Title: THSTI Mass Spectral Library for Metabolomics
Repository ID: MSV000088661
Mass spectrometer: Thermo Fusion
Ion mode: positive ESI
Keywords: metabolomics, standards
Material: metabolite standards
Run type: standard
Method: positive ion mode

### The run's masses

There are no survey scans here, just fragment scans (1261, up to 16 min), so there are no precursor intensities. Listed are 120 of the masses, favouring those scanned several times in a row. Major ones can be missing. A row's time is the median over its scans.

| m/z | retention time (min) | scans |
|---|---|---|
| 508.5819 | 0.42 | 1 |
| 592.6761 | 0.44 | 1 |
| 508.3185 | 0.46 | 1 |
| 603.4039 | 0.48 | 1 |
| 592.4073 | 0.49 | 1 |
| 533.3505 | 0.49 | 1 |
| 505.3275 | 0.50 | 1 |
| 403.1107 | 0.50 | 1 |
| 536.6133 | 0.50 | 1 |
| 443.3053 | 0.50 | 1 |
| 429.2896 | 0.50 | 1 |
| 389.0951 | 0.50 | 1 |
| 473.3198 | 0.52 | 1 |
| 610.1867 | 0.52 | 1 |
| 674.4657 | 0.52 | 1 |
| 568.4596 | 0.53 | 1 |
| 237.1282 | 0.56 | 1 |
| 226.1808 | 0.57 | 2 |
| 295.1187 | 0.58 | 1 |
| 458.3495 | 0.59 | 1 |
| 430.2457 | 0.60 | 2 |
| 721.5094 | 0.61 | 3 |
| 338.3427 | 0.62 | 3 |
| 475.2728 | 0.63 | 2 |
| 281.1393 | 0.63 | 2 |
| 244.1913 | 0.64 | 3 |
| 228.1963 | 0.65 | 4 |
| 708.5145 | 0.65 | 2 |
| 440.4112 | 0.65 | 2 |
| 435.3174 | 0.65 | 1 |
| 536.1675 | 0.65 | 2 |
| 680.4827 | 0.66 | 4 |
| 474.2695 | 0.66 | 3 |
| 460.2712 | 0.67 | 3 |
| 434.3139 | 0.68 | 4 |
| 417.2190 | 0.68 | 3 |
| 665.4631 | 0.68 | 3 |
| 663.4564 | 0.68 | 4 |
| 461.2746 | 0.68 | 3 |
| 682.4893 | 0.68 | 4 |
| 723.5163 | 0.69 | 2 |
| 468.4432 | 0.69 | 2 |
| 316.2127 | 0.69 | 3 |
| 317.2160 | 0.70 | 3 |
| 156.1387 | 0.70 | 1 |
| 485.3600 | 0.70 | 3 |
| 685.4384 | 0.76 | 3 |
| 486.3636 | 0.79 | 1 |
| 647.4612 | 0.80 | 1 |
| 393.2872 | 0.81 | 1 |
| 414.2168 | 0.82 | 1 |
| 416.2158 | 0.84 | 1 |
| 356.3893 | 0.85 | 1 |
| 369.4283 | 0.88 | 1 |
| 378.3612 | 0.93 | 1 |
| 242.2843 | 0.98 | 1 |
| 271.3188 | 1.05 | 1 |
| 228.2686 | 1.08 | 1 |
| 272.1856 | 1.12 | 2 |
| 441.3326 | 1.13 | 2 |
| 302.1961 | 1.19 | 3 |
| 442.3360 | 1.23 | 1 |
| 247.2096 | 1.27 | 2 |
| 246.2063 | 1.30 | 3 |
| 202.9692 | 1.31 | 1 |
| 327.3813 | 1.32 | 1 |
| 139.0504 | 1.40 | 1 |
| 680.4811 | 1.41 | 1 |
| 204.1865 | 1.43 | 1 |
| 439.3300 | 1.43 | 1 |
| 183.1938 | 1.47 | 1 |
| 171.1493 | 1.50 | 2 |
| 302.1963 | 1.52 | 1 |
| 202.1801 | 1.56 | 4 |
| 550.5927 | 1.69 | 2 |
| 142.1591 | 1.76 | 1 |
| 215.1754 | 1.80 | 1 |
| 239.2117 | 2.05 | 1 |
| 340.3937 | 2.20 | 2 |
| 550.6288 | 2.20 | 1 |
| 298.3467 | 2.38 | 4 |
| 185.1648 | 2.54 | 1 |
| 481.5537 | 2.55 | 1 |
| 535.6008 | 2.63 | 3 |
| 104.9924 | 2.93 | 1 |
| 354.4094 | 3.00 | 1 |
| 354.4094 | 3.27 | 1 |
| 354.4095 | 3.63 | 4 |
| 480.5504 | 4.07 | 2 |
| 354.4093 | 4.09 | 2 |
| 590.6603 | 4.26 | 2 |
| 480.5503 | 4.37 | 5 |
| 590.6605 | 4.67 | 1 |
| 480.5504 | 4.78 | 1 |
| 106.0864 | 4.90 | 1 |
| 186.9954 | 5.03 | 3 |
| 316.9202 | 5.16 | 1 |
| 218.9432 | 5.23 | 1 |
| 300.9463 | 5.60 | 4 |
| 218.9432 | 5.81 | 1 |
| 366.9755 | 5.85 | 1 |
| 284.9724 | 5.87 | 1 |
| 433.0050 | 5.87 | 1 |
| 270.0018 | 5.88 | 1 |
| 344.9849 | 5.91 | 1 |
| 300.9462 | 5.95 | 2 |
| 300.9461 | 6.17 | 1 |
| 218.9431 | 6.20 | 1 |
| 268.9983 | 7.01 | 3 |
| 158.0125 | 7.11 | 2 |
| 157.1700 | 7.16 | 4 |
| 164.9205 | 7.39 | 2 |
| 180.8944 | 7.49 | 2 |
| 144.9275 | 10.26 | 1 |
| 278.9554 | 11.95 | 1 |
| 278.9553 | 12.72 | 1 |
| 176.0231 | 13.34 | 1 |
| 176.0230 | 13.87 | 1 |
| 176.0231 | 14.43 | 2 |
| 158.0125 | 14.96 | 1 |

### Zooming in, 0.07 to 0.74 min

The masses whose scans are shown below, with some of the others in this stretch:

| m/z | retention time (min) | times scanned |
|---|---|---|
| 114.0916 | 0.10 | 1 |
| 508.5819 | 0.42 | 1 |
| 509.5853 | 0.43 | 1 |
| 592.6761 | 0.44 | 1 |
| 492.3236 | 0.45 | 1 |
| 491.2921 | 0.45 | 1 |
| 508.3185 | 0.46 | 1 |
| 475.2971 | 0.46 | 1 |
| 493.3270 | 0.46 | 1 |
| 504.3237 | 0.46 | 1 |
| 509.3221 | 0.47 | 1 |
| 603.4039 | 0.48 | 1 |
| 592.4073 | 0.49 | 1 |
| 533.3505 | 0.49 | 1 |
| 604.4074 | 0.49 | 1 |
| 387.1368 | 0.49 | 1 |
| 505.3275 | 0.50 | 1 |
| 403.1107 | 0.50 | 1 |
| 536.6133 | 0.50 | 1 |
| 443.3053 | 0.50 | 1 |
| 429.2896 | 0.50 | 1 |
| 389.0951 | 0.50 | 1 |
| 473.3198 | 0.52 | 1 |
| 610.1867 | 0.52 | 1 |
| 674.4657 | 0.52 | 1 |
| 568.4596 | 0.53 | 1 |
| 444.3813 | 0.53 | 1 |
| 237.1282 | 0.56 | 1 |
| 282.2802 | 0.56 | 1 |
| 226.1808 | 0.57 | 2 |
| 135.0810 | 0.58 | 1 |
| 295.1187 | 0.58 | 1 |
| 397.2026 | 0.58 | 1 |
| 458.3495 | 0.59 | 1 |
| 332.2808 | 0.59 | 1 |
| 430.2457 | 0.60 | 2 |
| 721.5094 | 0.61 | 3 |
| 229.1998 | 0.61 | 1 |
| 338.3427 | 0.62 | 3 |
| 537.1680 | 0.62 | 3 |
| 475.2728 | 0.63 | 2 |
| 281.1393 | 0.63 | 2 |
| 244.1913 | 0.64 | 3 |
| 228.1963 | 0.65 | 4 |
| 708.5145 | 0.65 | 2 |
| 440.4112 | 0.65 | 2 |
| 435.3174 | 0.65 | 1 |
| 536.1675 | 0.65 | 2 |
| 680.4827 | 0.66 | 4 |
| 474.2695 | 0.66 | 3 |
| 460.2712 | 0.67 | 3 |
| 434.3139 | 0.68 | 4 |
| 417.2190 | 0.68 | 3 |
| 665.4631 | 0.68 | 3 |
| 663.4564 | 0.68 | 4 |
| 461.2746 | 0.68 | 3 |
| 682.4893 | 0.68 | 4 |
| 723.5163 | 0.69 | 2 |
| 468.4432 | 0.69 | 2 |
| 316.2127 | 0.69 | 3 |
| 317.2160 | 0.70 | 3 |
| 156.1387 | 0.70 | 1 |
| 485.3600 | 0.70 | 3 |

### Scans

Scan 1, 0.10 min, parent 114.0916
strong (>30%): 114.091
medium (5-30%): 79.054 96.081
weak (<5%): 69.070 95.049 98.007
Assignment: Precursor loses H2O to 96.081, H2O + NH3 to 79.054, CH3NO to 69.070. C6H12NO+; most likely C6H11NO as [M+H]+. No structure assigned.
Candidates for C6H11NO [M+H]+, with the chance of each:
Caprolactam, OC1=NCCCCC1 (0.43)
Cyclohexanone oxime, ON=C1CCCCC1 (0.17)
other (0.40)

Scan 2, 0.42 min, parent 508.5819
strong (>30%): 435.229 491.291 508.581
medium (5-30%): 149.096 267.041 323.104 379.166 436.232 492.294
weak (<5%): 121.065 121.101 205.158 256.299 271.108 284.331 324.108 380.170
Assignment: Low-mass fragments fit 149.096 C10H13O+, 121.065 C8H9O+. No formula scored well. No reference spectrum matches.

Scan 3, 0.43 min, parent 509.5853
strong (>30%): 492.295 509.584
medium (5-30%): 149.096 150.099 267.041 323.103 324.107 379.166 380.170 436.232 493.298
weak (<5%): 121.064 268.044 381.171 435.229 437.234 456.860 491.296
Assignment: Low-mass fragments fit 149.096 C10H13O+, 121.064 C8H9O+. No formula scored well. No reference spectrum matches.

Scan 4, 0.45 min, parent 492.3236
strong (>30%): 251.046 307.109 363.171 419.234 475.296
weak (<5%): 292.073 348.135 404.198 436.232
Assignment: Precursor loses NH3 to 475.296. [M+NH4]+ of C28H43O4P; best candidate, uncertain: bis(2,4-ditert-butylphenyl) hydrogen phosphate, CC(C)(C)c1ccc(OP(=O)(O)Oc2ccc(C(C)(C)C)cc2C(C)(C)C)c(C(C)(C)C)c1. Class: Organic phosphoric acids and derivatives.
Candidates for C28H43O4P [M+NH4]+, with the chance of each:
bis(2,4-ditert-butylphenyl) hydrogen phosphate, CC(C)(C)c1ccc(OP(=O)(O)Oc2ccc(C(C)(C)C)cc2C(C)(C)C)c(C(C)(C)C)c1 (0.63)
bis(2,6-ditert-butylphenyl) hydrogen phosphate, CC(C)(C)c1cccc(C(C)(C)C)c1OP(=O)(O)Oc1c(C(C)(C)C)cccc1C(C)(C)C (0.04)
bis(3,5-ditert-butylphenyl) hydrogen phosphate, CC(C)(C)c1cc(OP(=O)(O)Oc2cc(C(C)(C)C)cc(C(C)(C)C)c2)cc(C(C)(C)C)c1 (0.03)
other (0.30)

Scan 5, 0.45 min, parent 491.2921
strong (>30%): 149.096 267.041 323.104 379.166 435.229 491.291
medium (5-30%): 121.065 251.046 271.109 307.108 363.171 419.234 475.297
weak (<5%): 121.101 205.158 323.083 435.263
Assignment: Precursor loses C4H8 to 435.229. Fragments: 435.229 C24H36O5P+, 379.166 C20H28O5P+. C28H44O5P+; most likely C28H43O5P as [M+H]+. No structure assigned.

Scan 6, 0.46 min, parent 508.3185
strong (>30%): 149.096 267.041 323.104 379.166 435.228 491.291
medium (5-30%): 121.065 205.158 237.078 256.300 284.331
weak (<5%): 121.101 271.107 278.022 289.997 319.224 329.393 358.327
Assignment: Comes out with scan 5, and together they fit one molecule, C28H43O5P, as [M+H]+ there and [M+NH4]+ here. The ion is then C28H47NO5P+.

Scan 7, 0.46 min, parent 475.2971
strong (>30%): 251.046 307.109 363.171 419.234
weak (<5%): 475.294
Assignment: Elutes with scan 4, and together they fit one molecule, C28H43O4P, as [M+NH4]+ there and [M+H]+ here. Precursor loses C4H8 to 419.234. [M+H]+ of C28H43O4P; best candidate, uncertain: bis(2,4-ditert-butylphenyl) hydrogen phosphate, CC(C)(C)c1ccc(OP(=O)(O)Oc2ccc(C(C)(C)C)cc2C(C)(C)C)c(C(C)(C)C)c1. Class: Organic phosphoric acids and derivatives.
Candidates for C28H43O4P [M+H]+, with the chance of each:
bis(2,4-ditert-butylphenyl) hydrogen phosphate, CC(C)(C)c1ccc(OP(=O)(O)Oc2ccc(C(C)(C)C)cc2C(C)(C)C)c(C(C)(C)C)c1 (0.59)
other (0.41)

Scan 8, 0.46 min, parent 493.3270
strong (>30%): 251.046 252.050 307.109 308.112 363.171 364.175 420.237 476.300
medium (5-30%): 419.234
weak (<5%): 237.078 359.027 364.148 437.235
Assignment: Precursor loses NH3 to 476.300. Ion formula C28H47NO4P+; adduct and structure open. The selected precursor is its M+1 isotope peak.

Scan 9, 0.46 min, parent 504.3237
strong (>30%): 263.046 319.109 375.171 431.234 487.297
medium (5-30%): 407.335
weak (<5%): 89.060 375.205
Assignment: Precursor loses NH3 to 487.297. [M+NH4]+ of C29H43O4P; best candidate, uncertain: CC(C)(C)c1cc2c(c(C(C)(C)C)c1)OP(=O)(O)Oc1c(cc(C(C)(C)C)cc1C(C)(C)C)C2.
Candidates for C29H43O4P [M+NH4]+, with the chance of each:
CC(C)(C)c1cc2c(c(C(C)(C)C)c1)OP(=O)(O)Oc1c(cc(C(C)(C)C)cc1C(C)(C)C)C2 (0.63)
other (0.37)

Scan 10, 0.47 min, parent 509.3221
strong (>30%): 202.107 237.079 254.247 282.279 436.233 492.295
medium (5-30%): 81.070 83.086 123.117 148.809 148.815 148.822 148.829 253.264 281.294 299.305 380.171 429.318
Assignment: Precursor loses NH3 to 492.295. Peaks explained: 492.295 C27H42NO7+, 282.279 C18H36NO+, 254.247 C16H32NO+. Tentative composition C27H45N2O7+.

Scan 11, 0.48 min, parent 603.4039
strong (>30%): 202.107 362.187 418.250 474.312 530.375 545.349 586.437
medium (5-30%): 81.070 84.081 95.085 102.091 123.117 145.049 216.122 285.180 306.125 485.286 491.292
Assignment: Low-mass fragments fit 123.117 C9H15+, 102.091 C5H12NO+, 95.085 C7H11+, 84.081 C5H10N+, 81.070 C6H9+. No formula scored well. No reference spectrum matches.

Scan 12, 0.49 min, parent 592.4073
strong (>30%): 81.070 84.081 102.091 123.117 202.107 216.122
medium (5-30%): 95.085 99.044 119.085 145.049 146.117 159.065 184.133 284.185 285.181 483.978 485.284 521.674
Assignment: Low-mass fragments fit 159.065 C7H11O4+, 123.117 C9H15+, 102.091 C5H12NO+, 84.081 C5H10N+, 81.070 C6H9+. Candidate ion formulas, none certain: C30H58NO10+, score 0.11. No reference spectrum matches.

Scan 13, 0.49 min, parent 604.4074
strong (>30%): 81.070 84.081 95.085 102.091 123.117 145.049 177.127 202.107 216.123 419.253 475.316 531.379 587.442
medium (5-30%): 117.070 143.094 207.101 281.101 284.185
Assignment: Tentative composition C32H54N5O6+. The call may need more than this one scan.

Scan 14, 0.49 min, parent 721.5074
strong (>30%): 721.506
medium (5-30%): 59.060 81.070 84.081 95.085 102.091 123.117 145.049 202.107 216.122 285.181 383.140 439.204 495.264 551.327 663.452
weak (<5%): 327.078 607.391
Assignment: Tentative composition C44H70N2O4P+. This ion alone may not settle the call.

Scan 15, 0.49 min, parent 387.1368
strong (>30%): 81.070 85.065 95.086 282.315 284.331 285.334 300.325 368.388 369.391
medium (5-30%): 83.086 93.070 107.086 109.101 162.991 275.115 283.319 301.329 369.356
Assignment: Low-mass fragments fit 95.086 C7H11+, 93.070 C7H9+, 85.065 C5H9O+, 83.086 C6H11+, 81.070 C6H9+. No formula scored well. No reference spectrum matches.

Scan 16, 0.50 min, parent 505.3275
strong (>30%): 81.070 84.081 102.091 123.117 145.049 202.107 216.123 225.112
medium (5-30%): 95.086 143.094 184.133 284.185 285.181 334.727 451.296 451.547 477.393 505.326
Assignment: Precursor loses 3 H2O to 451.296. Tentative composition C29H47NO4P+. The selected precursor is its M+1 isotope peak.

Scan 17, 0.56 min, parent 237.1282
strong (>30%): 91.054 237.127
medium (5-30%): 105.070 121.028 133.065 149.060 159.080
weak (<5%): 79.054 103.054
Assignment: Ion formula C17H17O+; adduct and structure open.

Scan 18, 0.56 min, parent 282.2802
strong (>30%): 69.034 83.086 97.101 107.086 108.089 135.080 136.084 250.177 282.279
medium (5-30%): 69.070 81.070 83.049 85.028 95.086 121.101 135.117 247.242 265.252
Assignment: Ion formula C18H36NO+; adduct and structure open. May be an in-source fragment.

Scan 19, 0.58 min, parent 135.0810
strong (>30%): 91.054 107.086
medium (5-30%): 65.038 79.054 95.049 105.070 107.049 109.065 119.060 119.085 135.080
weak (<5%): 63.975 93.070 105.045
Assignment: Ion formula C9H11O+; adduct and structure open.

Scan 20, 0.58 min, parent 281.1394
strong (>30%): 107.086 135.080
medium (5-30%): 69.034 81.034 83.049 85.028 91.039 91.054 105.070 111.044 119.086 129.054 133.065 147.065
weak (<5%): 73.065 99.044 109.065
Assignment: Ion formula C15H21O5+; adduct and structure open.
Candidates for C15H22O6 [M+H-H2O]+, with the chance of each:
Cc1ccc(C2OC(CO)C(O)C(C(O)CO)O2)cc1C (0.27)
Cc1ccc(C2OCC(O)C(C(O)C(O)CO)O2)cc1C (0.09)
Cc1ccc(C2OCC(O)C(C(O)C(O)CO)O2)c(C)c1 (0.07)
other (0.57)

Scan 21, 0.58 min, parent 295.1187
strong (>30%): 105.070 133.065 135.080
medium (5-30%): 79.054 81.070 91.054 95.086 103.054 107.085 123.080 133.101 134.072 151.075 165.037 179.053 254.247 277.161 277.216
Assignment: Ion formula C15H19O6+; adduct and structure open.

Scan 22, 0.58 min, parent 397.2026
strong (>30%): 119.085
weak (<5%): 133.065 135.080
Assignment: Fragment formulas: 133.065 C9H9O+, 119.085 C9H11+. Ion formula C24H29O5+; adduct and structure open.
Candidates for C24H30O6 [M+H-H2O]+, with the chance of each:
Dimethyldibenzylidene sorbitol, Cc1ccc(C2OC3COC(c4ccc(C)c(C)c4)OC3C(C(O)CO)O2)cc1C (0.21)
Cc1ccc(C)c(C2OC3COC(c4cc(C)ccc4C)OC3C(C(O)CO)O2)c1 (0.07)
other (0.72)

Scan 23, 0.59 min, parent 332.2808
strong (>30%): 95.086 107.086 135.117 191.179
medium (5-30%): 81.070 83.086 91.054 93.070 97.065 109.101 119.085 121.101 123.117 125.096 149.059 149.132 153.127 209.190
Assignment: Assigned product ions: 153.127 C10H17O+, 135.117 C10H15+, 121.101 C9H13+, 109.101 C8H13+, 107.086 C8H11+, 95.086 C7H11+. C18H38NO4+; most likely C18H34O4 as [M+NH4]+. No structure assigned.
Candidates for C18H34O4 [M+NH4]+, with the chance of each:
CC(C)CC(C)(C#CC(C)(CC(C)C)OCCO)OCCO (0.29)
other (0.71)

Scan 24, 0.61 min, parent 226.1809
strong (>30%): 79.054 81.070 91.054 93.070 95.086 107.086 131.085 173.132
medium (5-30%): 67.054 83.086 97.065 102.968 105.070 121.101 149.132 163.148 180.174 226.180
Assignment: Peaks explained: 173.132 C13H17+, 131.085 C10H11+, 107.086 C8H11+, 95.086 C7H11+, 93.070 C7H9+, 81.070 C6H9+. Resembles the [M+H-H2O]+ spectrum of Brassylic acid (O=C(O)CCCCCCCCCCCC(=O)O, m/z 227.1642); the precursor differs by +HN -O. Ion formula C13H24NO2+. Most simply O replaced by NH (such as acid to amide), position undetermined. The scaffold is a hypothesis.

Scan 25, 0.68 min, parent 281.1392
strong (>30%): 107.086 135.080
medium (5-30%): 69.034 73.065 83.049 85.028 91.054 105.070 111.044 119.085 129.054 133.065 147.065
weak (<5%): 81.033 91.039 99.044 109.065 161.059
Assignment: Ion formula C15H21O5+; adduct and structure open.
Candidates for C15H22O6 [M+H-H2O]+, with the chance of each:
Cc1ccc(C2OC(CO)C(O)C(C(O)CO)O2)cc1C (0.27)
Cc1ccc(C2OCC(O)C(C(O)C(O)CO)O2)cc1C (0.09)
Cc1ccc(C2OCC(O)C(C(O)C(O)CO)O2)c(C)c1 (0.07)
other (0.57)

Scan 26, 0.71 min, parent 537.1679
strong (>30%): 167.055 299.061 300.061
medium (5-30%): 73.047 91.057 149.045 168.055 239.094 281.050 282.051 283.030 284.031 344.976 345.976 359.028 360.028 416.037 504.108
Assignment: Low-mass fragments fit 168.055 C10H6N3+, 149.045 C5H9O5+. No formula scored well. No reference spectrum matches.

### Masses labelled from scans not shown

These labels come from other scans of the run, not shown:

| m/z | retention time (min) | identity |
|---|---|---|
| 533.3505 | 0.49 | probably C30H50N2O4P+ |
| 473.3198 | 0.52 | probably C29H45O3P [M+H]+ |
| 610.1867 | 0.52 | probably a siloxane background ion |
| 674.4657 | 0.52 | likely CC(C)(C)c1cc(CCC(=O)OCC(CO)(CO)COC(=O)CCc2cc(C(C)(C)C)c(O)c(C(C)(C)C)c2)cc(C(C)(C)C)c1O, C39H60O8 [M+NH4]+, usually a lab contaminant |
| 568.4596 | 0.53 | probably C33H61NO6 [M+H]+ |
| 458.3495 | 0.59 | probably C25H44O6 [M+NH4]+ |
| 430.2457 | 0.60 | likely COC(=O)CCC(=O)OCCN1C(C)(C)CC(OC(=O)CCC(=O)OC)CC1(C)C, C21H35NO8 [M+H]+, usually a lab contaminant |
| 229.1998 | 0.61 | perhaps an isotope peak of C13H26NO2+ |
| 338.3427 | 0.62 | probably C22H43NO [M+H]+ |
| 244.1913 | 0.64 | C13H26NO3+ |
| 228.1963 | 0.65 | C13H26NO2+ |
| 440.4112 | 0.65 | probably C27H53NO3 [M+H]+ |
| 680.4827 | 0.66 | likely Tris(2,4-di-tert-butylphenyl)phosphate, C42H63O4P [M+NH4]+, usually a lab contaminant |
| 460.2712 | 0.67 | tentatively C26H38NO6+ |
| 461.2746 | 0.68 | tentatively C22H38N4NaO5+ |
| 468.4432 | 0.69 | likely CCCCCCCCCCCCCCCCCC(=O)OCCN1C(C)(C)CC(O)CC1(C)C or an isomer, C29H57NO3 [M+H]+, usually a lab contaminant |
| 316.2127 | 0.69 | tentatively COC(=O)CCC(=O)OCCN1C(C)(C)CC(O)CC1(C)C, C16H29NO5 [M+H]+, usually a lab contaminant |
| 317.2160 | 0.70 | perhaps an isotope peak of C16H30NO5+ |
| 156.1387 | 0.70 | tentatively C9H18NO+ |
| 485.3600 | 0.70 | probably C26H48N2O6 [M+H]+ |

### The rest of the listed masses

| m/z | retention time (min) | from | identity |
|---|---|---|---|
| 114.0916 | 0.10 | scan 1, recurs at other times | probably C6H11NO [M+H]+ (perhaps background, or a peak's tail) |
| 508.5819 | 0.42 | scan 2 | unassigned |
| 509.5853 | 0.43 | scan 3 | unassigned |
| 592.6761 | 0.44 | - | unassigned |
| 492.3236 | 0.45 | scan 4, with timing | probably [M+NH4]+ of the molecule that gives 475.2971 (C28H43O4P), usually a lab contaminant |
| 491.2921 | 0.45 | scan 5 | probably C28H43O5P [M+H]+ |
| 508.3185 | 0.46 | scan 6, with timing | probably [M+NH4]+ of the molecule that gives 491.2921 (C28H43O5P) |
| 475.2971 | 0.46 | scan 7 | tentatively bis(2,4-ditert-butylphenyl) hydrogen phosphate, C28H43O4P [M+H]+, usually a lab contaminant |
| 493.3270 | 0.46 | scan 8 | perhaps an isotope peak of C28H47NO4P+ |
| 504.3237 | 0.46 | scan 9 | tentatively CC(C)(C)c1cc2c(c(C(C)(C)C)c1)OP(=O)(O)Oc1c(cc(C(C)(C)C)cc1C(C)(C)C)C2, C29H43O4P [M+NH4]+, usually a lab contaminant |
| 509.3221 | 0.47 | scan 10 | tentatively C27H45N2O7+ |
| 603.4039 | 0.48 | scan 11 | unassigned |
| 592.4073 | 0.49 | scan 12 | unassigned |
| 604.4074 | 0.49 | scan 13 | tentatively C32H54N5O6+ |
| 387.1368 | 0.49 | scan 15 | unassigned |
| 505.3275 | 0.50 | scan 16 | perhaps an isotope peak of C29H47NO4P+ |
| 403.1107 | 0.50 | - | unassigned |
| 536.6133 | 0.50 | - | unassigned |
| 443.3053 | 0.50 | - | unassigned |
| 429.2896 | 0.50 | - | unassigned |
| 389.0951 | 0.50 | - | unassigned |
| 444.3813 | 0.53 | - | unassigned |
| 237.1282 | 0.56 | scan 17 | C17H17O+ |
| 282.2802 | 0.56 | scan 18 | C18H36NO+ |
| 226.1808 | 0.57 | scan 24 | C13H24NO2+ |
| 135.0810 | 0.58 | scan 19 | C9H11O+ |
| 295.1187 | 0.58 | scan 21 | C15H19O6+ |
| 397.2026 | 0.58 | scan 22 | C24H29O5+ |
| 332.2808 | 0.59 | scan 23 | probably C18H34O4 [M+NH4]+ |
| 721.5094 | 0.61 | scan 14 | tentatively C44H70N2O4P+ |
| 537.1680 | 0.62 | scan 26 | unassigned |
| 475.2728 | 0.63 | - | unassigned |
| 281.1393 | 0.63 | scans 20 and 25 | C15H21O5+ |
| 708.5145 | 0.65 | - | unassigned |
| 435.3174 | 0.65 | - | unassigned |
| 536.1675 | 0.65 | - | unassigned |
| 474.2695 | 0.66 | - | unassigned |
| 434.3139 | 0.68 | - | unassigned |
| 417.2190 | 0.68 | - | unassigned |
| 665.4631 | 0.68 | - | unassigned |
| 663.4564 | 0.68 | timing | probably [M+H]+ of the molecule that gives 680.4827 (likely Tris(2,4-di-tert-butylphenyl)phosphate), usually a lab contaminant |
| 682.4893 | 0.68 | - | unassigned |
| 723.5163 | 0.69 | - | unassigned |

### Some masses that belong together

- At 0.45 min, 2 masses probably come from one molecule, C28H43O5P: 491.2921 [M+H]+ and 508.3185 [M+NH4]+.
- At 0.46 min, 2 masses probably come from one molecule, tentatively bis(2,4-ditert-butylphenyl) hydrogen phosphate (C28H43O4P), usually a lab contaminant: 475.2971 [M+H]+ and 492.3236 [M+NH4]+.
- At 0.66 min, 2 masses probably come from one molecule, likely Tris(2,4-di-tert-butylphenyl)phosphate (C42H63O4P), usually a lab contaminant: 680.4827 [M+NH4]+ and 663.4564 [M+H]+.